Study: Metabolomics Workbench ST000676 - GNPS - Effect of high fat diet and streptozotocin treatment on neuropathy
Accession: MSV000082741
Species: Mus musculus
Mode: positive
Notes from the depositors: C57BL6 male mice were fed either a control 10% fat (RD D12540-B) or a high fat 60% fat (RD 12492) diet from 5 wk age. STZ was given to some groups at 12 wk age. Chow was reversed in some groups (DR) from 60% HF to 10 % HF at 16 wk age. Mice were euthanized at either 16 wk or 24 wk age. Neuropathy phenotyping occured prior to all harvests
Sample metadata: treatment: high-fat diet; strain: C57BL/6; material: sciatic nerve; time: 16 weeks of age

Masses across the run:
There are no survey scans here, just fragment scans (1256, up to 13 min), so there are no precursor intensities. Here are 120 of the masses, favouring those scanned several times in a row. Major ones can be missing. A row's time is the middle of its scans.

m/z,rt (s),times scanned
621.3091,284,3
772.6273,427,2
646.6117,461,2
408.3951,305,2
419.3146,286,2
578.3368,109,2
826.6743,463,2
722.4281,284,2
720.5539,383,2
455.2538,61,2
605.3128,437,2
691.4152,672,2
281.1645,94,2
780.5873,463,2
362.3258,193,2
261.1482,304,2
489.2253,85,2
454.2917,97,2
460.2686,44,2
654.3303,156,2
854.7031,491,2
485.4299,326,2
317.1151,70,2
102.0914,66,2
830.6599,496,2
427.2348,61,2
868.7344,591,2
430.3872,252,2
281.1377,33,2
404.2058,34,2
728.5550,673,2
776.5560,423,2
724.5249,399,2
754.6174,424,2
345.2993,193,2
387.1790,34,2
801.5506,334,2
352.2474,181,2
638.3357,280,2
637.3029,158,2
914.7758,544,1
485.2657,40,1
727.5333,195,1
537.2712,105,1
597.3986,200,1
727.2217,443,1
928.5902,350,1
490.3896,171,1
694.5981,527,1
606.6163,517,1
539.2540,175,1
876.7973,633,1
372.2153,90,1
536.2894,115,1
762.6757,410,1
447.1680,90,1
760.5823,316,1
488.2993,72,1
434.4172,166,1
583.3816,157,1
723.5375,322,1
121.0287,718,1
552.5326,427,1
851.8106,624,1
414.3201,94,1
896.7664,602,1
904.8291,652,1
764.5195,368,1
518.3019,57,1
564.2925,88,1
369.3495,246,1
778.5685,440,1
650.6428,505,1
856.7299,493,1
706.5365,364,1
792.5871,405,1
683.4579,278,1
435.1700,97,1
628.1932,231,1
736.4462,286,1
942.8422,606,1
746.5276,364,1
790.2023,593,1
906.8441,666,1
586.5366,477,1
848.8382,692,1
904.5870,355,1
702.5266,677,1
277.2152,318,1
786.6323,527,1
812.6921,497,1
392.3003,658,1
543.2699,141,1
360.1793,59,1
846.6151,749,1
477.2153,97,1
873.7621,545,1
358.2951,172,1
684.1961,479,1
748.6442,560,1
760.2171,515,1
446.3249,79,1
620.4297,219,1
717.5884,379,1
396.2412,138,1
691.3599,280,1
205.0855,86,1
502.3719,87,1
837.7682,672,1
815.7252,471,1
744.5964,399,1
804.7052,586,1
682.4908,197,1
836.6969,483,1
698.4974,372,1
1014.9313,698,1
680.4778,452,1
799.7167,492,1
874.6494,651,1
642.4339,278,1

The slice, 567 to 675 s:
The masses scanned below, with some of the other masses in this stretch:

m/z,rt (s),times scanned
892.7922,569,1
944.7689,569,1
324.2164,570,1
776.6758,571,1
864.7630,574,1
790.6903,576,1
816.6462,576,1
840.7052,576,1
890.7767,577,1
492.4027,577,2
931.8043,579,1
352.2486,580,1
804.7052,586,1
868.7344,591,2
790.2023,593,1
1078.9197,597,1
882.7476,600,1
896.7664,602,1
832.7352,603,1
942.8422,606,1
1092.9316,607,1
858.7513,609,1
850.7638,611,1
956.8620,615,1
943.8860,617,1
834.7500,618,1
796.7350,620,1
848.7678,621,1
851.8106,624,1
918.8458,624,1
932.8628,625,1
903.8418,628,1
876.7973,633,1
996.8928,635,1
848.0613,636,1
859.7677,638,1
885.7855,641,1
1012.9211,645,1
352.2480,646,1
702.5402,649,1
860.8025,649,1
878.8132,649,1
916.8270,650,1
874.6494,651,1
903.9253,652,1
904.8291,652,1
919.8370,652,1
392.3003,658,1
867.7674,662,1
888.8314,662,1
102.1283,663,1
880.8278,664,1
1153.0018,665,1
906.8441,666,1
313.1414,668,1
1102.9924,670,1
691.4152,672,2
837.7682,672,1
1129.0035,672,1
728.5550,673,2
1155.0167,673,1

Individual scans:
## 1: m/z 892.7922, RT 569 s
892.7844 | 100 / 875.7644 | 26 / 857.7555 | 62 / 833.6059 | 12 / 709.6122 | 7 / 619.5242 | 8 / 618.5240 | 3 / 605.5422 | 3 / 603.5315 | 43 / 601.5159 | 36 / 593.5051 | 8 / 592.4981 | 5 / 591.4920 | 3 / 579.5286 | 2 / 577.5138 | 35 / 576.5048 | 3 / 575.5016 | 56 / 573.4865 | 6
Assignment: Neutral losses: NH3 to 875.7644, H2O + NH3 to 857.7555. Formula: undetermined. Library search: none.

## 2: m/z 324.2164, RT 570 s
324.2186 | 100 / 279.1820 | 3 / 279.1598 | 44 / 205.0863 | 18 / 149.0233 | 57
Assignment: Best ion formula, uncertain: C18H30NO4+. A better scan would help confirm this.
Assigned peaks:
  324.2186 C18H30NO4+ precursor
  279.1598 C16H23O4+
  149.0233 C8H5O3+

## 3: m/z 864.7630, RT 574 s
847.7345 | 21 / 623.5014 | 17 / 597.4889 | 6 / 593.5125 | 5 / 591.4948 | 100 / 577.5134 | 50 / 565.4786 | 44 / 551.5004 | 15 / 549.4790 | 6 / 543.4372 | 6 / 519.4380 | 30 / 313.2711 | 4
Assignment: Best ion formula, uncertain: C53H102NO7+.
Assigned peaks:
  847.7345 C53H99O7+
  593.5125 C37H69O5+
  591.4948 C37H67O5+
  565.4786 C35H65O5+
  551.5004 C35H67O4+
  519.4380 C33H59O4+
  313.2711 C19H37O3+

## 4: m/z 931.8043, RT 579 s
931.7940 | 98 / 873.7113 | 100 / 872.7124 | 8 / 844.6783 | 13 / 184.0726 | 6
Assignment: Ion formula C57H107N2O7+; adduct and structure open. This ion alone may not settle the call. Much of the strong signal is not assigned to this ion.

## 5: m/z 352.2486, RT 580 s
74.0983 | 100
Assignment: Best ion formula, uncertain: C20H34NO4+. A better scan would help confirm this.

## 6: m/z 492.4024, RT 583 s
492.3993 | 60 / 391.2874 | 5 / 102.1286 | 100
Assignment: Low-mass fragments fit 102.1286 C6H16N+. Formula candidates: C30H54NO4+ 0.68. If right, neutral C30H53NO4, [M+H]+. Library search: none.

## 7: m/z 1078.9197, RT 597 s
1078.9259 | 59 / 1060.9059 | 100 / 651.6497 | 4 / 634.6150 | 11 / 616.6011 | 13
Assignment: Likely formula C65H123NO10 ([M+H]+, ion C65H124NO10+). Likely class: Sphingolipids.
Chance of each structure for C65H123NO10 [M+H]+:
  CCCCCCC=CCCCCCCCCCC(=O)OC1C(OCC(NC(=O)C(O)CCCCCCCCCCCCCCCCCCCCCC)C(O)C=CCCCCCCCCCCCC)OC(CO)C(O)C1O: 23%
  CCCCCCCCC=CCCCCCCCC(=O)OC1C(OCC(NC(=O)C(O)CCCCCCCCCCCCCCCCCCCCC)C(O)C=CCCCCCCCCCCCCC)OC(CO)C(O)C1O (in silico): 3%
  other: 74%
Assigned peaks:
  1078.9259 C65H124NO10+ precursor
  1060.9059 C65H122NO9+
  634.6150 C41H80NO3+
  616.6011 C41H78NO2+

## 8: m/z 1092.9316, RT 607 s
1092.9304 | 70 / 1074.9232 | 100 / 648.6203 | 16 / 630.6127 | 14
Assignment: Likely formula C66H125NO10 ([M+H]+, ion C66H126NO10+).
Chance of each structure for C66H125NO10 [M+H]+:
  CCCCCCC=CCCCCCCCCCC(=O)OC1C(OCC(NC(=O)C(O)CCCCCCCCCCCCCCCCCCCCCC)C(O)C=CCCCCCCCCCCCCC)OC(CO)C(O)C1O: 15%
  other: 85%
Assigned peaks:
  1092.9304 C66H126NO10+ precursor
  1074.9232 C66H124NO9+

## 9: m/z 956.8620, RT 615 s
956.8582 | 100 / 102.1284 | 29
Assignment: Best ion formula, uncertain: C61H114NO6+. Likely class: Glycerolipids.

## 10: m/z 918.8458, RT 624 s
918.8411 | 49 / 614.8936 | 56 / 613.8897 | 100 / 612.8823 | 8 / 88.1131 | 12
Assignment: Best ion formula, uncertain: C58H112NO6+. A better scan would help confirm this. Much of the strong signal is not assigned to this ion.

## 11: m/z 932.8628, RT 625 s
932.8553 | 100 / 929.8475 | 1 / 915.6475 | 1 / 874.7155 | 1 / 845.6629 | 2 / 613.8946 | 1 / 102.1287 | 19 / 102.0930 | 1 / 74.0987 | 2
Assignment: Best ion formula, uncertain: C59H114NO6+. A better scan would help confirm this.

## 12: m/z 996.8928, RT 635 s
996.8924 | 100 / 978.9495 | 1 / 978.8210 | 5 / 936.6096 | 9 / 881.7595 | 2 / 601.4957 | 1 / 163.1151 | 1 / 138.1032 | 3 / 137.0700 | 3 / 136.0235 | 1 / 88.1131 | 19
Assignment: Best ion formula, uncertain: C64H118NO6+.
Assigned peaks:
  996.8924 C64H118NO6+ precursor
  881.7595 C57H101O6+

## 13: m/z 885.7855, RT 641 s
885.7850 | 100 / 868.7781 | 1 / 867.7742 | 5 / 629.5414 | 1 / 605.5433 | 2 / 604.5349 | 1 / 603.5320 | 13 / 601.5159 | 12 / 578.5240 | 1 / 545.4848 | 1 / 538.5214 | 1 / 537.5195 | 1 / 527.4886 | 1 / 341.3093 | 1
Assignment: Best ion formula, uncertain: C57H105O6+.
Assigned peaks:
  885.7850 C57H105O6+ precursor
  867.7742 C57H103O5+
  603.5320 C39H71O4+
  601.5159 C39H69O4+
  537.5195 C35H69O3+

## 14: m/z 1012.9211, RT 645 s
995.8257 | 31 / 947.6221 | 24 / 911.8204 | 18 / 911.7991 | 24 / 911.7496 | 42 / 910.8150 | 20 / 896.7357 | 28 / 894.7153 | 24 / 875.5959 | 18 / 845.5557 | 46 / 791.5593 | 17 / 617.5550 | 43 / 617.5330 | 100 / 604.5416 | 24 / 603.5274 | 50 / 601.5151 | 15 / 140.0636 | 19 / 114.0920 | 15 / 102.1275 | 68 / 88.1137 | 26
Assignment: Ion formula C65H122NO6+; adduct and structure open.

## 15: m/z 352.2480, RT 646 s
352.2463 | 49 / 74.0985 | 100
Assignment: Ion formula C20H34NO4+; adduct and structure open. A better scan would help confirm this.

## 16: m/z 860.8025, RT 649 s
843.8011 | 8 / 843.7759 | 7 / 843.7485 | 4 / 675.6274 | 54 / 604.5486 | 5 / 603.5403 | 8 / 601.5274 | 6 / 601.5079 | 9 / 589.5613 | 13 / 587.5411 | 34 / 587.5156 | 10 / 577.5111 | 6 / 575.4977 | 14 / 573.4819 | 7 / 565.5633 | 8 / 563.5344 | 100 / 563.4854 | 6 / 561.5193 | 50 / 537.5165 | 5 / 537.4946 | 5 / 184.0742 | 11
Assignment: Best ion formula, uncertain: C55H106NO5+. A better scan would help confirm this.
Assigned peaks:
  843.7759 C55H103O5+
  675.6274 C44H83O4+
  587.5411 C39H71O3+
  561.5193 C37H69O3+

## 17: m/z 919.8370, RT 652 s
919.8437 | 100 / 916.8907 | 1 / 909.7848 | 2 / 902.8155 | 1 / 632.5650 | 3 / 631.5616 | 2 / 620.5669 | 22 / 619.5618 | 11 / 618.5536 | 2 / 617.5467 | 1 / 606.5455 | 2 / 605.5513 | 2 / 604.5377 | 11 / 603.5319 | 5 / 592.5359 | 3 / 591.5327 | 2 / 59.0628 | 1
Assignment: Best ion formula, uncertain: C57H111N2O6+. This ion alone may not settle the call.
Assigned peaks:
  919.8437 C57H111N2O6+ precursor
  902.8155 C57H108NO6+
  632.5650 C40H74NO4+
  606.5455 C38H72NO4+
  605.5513 C39H73O4+

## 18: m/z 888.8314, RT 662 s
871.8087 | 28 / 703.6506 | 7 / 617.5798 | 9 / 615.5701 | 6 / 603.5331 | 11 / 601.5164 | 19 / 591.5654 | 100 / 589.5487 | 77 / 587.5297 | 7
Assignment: Best ion formula, uncertain: C57H110NO5+. A better scan would help confirm this.

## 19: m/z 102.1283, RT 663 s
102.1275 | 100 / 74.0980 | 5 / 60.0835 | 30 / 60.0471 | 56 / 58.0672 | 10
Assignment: Best ion formula, uncertain: C6H16N+.

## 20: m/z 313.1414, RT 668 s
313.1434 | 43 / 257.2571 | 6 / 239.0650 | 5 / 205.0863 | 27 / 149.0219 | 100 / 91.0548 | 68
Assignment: Ion formula C19H21O4+; adduct and structure open. A better scan would help confirm this.

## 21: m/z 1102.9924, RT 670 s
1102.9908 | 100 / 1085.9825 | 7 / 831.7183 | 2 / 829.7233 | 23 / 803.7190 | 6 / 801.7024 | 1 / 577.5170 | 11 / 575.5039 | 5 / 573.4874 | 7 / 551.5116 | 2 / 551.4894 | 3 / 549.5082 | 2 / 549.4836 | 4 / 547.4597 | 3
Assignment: Best ion formula, uncertain: C69H132NO8+.

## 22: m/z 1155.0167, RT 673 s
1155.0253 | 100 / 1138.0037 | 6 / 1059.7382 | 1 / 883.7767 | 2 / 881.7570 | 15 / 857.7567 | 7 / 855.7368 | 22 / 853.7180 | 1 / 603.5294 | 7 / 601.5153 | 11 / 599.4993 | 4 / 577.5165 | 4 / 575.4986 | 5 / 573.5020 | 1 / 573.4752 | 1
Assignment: Likely formula C73H132O8 ([M+NH4]+, ion C73H136NO8+). Likely class: Glycerolipids.
Chance of each structure for C73H132O8 [M+NH4]+:
  CCCCCC=CCC=CCCCCCCCC(=O)OCC(COC(=O)CCCCCCCC=CCC=CCCCCC)OC(=O)CCCCCCCC(CCCCCCCCC)OC(=O)CCCCCCCCCCCCCCC: 22%
  CCCCCC=CCC=CCCCCCCCC(=O)OCC(COC(=O)CCCCCCCC=CCC=CCCCCC)OC(=O)CCCCCC(CCCCCCCCCCC)OC(=O)CCCCCCCCCCCCCCC: 18%
  CCCCCC=CCC=CCCCCCCCC(=O)OCC(COC(=O)CCCCCCCC=CCC=CCCCCC)OC(=O)CCCC(CCCCCCCCCCCCC)OC(=O)CCCCCCCCCCCCCCC: 13%
  other: 47%
Assigned peaks:
  1155.0253 C73H136NO8+ precursor
  1138.0037 C73H133O8+
  883.7767 C57H103O6+
  881.7570 C57H101O6+
  857.7567 C55H101O6+
  855.7368 C55H99O6+

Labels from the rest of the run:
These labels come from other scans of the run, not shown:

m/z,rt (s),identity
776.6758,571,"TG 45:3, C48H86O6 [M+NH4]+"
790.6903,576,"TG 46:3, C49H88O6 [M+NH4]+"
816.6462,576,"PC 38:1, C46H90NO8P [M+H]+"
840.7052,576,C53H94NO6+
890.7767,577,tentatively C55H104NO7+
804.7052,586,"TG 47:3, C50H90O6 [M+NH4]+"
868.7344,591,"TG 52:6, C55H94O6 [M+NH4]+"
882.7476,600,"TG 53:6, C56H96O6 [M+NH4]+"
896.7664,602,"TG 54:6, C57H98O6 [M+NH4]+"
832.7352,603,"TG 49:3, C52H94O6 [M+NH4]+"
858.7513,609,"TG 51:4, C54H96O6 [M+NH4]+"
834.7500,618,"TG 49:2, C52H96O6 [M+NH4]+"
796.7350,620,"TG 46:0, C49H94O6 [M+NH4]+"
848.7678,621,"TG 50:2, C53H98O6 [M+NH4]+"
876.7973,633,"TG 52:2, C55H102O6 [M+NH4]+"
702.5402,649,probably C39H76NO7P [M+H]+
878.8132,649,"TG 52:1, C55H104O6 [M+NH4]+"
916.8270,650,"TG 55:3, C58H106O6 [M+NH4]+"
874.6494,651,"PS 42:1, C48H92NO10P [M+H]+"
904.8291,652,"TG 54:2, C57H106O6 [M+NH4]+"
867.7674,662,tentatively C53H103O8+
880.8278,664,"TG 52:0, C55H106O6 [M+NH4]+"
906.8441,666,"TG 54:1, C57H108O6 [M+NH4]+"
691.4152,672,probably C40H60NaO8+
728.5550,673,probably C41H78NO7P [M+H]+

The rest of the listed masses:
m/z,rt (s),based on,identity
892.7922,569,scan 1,not assigned
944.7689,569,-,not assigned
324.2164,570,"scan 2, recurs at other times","tentatively C18H30NO4+ (perhaps background, or a peak's tail)"
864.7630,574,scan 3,tentatively C53H102NO7+
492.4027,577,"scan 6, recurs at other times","not assigned (perhaps background, or a peak's tail)"
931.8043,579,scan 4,probably C57H107N2O7+ (the spectrum may be mixed)
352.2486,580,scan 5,tentatively C20H34NO4+
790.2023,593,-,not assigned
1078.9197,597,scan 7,probably C65H123NO10 [M+H]+
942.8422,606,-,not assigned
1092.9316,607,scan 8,probably C66H125NO10 [M+H]+
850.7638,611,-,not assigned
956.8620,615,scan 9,tentatively C61H114NO6+
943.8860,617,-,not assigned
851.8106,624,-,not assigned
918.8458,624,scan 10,tentatively C58H112NO6+ (the spectrum may be mixed)
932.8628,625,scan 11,tentatively C59H114NO6+
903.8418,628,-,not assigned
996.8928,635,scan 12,tentatively C64H118NO6+
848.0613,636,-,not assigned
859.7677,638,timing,probably [M+H]+ of the molecule that gives 876.7973 (TG 52:2)
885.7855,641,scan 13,tentatively C57H105O6+
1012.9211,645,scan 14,probably C65H122NO6+
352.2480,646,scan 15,probably C20H34NO4+
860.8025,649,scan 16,tentatively C55H106NO5+
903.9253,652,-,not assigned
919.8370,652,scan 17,tentatively C57H111N2O6+
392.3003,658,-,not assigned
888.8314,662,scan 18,tentatively C57H110NO5+
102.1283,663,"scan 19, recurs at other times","tentatively C6H16N+ (perhaps background, or a peak's tail)"
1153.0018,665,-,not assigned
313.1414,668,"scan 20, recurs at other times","probably C19H21O4+ (perhaps background, or a peak's tail)"
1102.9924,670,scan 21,tentatively C69H132NO8+
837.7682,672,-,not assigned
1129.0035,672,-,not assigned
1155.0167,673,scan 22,probably C73H132O8 [M+NH4]+

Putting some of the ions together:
- At 633 s, 2 masses probably come from one molecule, TG 52:2 (C55H102O6): 876.7973 [M+NH4]+ and 859.7677 [M+H]+.